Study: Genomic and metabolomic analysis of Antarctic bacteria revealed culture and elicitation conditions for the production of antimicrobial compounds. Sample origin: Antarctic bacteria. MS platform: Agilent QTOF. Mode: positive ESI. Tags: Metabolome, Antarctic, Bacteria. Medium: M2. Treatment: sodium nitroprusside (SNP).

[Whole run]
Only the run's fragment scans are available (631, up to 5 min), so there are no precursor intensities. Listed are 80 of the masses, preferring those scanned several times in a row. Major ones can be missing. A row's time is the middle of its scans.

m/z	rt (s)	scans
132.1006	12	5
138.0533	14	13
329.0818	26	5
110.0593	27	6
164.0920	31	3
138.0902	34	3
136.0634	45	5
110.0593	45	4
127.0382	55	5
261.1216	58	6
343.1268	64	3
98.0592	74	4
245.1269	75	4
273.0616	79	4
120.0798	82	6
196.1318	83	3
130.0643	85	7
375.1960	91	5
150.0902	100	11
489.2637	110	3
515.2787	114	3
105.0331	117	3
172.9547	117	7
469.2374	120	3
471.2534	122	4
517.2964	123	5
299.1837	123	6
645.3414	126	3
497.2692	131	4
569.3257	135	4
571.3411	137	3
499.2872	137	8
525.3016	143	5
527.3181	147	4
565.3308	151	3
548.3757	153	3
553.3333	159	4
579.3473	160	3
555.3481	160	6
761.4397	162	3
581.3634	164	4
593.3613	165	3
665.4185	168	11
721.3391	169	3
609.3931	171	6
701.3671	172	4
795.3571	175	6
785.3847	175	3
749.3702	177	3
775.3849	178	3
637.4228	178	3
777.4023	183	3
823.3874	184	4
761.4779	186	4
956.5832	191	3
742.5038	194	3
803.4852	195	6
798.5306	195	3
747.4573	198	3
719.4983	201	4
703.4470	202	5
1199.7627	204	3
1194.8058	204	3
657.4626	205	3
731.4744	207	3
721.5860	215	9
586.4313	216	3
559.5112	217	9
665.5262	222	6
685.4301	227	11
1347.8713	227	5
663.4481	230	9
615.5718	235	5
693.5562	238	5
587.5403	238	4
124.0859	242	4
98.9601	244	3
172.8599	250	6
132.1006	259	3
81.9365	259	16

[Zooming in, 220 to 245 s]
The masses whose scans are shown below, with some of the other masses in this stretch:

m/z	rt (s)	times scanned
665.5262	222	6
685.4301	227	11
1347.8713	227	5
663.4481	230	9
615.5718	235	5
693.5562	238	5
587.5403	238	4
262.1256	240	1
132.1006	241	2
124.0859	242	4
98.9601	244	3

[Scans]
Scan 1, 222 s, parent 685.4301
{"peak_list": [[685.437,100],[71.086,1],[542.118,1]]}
[M+Na]+ of C42H63O4P, probably Tris(2,4-di-tert-butylphenyl)phosphate, CC(C)(C)c1ccc(OP(=O)(Oc2ccc(C(C)(C)C)cc2C(C)(C)C)Oc2ccc(C(C)(C)C)cc2C(C)(C)C)c(C(C)(C)C)c1. Estimated probability 0.82. Class: Organic phosphoric acids and derivatives. This ion alone may not settle the call.
Peak assignments:
  685.437 C42H63NaO4P+ (precursor)
  71.086 C5H11+

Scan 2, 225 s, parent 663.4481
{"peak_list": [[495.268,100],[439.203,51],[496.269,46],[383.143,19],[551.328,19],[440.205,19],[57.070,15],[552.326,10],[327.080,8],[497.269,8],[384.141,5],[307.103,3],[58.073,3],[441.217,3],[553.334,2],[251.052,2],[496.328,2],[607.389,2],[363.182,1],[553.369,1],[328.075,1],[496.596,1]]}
Elutes with scan 1, and the two masses fit one molecule, C42H63O4P, as [M+Na]+ there and [M+H]+ here. Formula C42H63O4P, ion [M+H]+. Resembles Tris(2,4-di-tert-butylphenyl)phosphate (CC(C)(C)c1ccc(OP(=O)(Oc2ccc(C(C)(C)C)cc2C(C)(C)C)Oc2ccc(C(C)(C)C)cc2C(C)(C)C)c(C(C)(C)C)c1) but not peak for peak; possibly an isomer. Belongs to Organic acids and derivatives > Organic phosphoric acids and derivatives.
Peak assignments:
  607.389 C38H56O4P+ (loss of C4H8)
  551.328 C34H48O4P+
  495.268 C30H40O4P+
  439.203 C26H32O4P+
  383.143 C22H24O4P+

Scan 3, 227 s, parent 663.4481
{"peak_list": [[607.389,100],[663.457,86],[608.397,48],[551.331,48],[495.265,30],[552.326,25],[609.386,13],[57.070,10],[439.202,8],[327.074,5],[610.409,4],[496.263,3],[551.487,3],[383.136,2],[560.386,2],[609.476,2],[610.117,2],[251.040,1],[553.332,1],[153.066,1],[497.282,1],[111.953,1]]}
Elutes with scan 1, and together they fit one molecule, C42H63O4P, as [M+Na]+ there and [M+H]+ here. Tris(2,4-di-tert-butylphenyl)phosphate, C42H63O4P, [M+H]+, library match (level 2). SMILES CC(C)(C)c1ccc(OP(=O)(Oc2ccc(C(C)(C)C)cc2C(C)(C)C)Oc2ccc(C(C)(C)C)cc2C(C)(C)C)c(C(C)(C)C)c1. Compound class: Organic phosphoric acids and derivatives.
Peak assignments:
  663.457 C42H64O4P+ (precursor)
  607.389 C38H56O4P+ (loss of C4H8)
  551.331 C34H48O4P+
  495.265 C30H40O4P+
  439.202 C26H32O4P+
  327.074 C18H16O4P+

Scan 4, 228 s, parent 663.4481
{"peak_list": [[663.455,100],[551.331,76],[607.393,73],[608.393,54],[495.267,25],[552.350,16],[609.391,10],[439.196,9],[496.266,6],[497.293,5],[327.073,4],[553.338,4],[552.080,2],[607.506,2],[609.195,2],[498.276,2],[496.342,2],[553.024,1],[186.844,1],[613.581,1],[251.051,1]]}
Appears at about the same time as scan 1, and together they fit one molecule, C42H63O4P, as [M+Na]+ there and [M+H]+ here. C42H63O4P, [M+H]+: Tris(2,4-di-tert-butylphenyl)phosphate or an isomer (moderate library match). CC(C)(C)c1cc(C(C)(C)C)ccc1OP(=O)(Oc1ccc(C(C)(C)C)cc1C(C)(C)C)Oc1ccc(C(C)(C)C)cc1C(C)(C)C. (Organic acids and derivatives > Organic phosphoric acids and derivatives).
Peak assignments:
  663.455 C42H64O4P+ (precursor)
  607.393 C38H56O4P+ (loss of C4H8)
  553.338 C34H50O4P+
  551.331 C34H48O4P+
  495.267 C30H40O4P+

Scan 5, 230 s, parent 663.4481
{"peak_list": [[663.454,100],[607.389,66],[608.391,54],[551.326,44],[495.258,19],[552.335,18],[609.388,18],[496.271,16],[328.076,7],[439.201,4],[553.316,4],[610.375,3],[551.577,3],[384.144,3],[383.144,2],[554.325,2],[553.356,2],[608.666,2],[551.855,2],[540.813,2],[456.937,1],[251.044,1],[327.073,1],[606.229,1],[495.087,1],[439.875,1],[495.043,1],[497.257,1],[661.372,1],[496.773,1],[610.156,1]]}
Comes out with scan 1, and together they fit one molecule, C42H63O4P, as [M+Na]+ there and [M+H]+ here. [M+H]+ of C42H63O4P. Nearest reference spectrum Tris(2,4-di-tert-butylphenyl)phosphate, CC(C)(C)c1ccc(OP(=O)(Oc2ccc(C(C)(C)C)cc2C(C)(C)C)Oc2ccc(C(C)(C)C)cc2C(C)(C)C)c(C(C)(C)C)c1; the fit is partial, so an isomer is as likely. Compound class: Organic phosphoric acids and derivatives.
Peak assignments:
  663.454 C42H64O4P+ (precursor)
  607.389 C38H56O4P+ (loss of C4H8)
  551.326 C34H48O4P+
  439.201 C26H32O4P+

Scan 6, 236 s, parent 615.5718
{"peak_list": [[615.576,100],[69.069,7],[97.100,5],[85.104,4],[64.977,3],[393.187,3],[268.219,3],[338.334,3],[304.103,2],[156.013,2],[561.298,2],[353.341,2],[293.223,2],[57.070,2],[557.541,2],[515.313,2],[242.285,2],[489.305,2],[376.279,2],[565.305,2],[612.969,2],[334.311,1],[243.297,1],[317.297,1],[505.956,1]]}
By mass alone: 97.100 C7H13+, 69.069 C5H9+, 57.070 C4H9+.

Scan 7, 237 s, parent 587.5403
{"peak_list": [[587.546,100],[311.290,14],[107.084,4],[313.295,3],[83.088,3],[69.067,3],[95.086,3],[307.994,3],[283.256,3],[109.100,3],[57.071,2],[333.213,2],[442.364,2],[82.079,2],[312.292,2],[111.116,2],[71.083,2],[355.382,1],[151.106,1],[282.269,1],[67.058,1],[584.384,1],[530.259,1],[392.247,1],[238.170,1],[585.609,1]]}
Ion formula C36H72N2NaO2+; adduct and structure open. This ion alone may not settle the call.

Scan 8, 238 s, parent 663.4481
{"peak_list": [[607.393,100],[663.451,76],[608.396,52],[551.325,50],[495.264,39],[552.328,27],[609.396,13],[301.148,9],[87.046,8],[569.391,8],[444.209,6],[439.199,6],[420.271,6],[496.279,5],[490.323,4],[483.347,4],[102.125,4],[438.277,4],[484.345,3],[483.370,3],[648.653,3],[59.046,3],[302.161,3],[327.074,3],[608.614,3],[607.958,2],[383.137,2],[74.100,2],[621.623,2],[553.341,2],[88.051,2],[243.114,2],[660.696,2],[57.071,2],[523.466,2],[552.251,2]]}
This mass peaks at the same time as that of scan 1, and together they fit one molecule, C42H63O4P, as [M+Na]+ there and [M+H]+ here. C42H63O4P, [M+H]+: Tris(2,4-di-tert-butylphenyl)phosphate or an isomer (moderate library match). CC(C)(C)c1ccc(OP(=O)(Oc2ccc(C(C)(C)C)cc2C(C)(C)C)Oc2ccc(C(C)(C)C)cc2C(C)(C)C)c(C(C)(C)C)c1. (Organic phosphoric acids and derivatives).
Peak assignments:
  663.451 C42H64O4P+ (precursor)
  607.393 C38H56O4P+ (loss of C4H8)
  551.325 C34H48O4P+
  495.264 C30H40O4P+
  439.199 C26H32O4P+
  383.137 C22H24O4P+
  327.074 C18H16O4P+

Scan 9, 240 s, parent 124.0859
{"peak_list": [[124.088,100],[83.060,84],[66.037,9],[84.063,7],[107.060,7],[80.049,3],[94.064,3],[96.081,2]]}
Ion formula C6H10N3+; adduct and structure open. Estimated probability 1.00. Class: Diazines.
Peak assignments:
  124.088 C6H10N3+ (precursor)
  107.060 C6H7N2+ (loss of NH3)
  83.060 C4H7N2+ (loss of C2H3N)

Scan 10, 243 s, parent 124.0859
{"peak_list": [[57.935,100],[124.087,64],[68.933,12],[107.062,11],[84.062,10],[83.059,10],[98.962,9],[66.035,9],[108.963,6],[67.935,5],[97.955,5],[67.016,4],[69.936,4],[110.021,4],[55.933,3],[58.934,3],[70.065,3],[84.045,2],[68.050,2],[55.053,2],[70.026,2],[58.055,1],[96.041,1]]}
Ion formula probably C6H10N3+. Much of the strong signal is not assigned to this ion.

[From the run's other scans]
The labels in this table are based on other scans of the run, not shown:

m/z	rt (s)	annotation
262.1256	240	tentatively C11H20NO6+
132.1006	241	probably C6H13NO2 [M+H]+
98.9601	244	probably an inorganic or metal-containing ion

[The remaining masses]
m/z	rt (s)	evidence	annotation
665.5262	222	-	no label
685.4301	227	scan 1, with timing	probably [M+Na]+ of the molecule that gives 663.4481 (putatively Tris(2,4-di-tert-butylphenyl)phosphate), usually a lab contaminant
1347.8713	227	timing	probably [2M+Na]+ of the molecule that gives 663.4481 (putatively Tris(2,4-di-tert-butylphenyl)phosphate), usually a lab contaminant
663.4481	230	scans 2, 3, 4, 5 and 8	putatively Tris(2,4-di-tert-butylphenyl)phosphate, C42H63O4P [M+H]+, usually a lab contaminant
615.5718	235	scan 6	no label
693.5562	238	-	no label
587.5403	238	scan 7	probably C36H72N2NaO2+
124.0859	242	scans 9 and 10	C6H10N3+

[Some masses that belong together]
- At 230 s, 3 masses probably come from one molecule, putatively Tris(2,4-di-tert-butylphenyl)phosphate (C42H63O4P), usually a lab contaminant: 663.4481 [M+H]+, 685.4301 [M+Na]+ and 1347.8713 [2M+Na]+.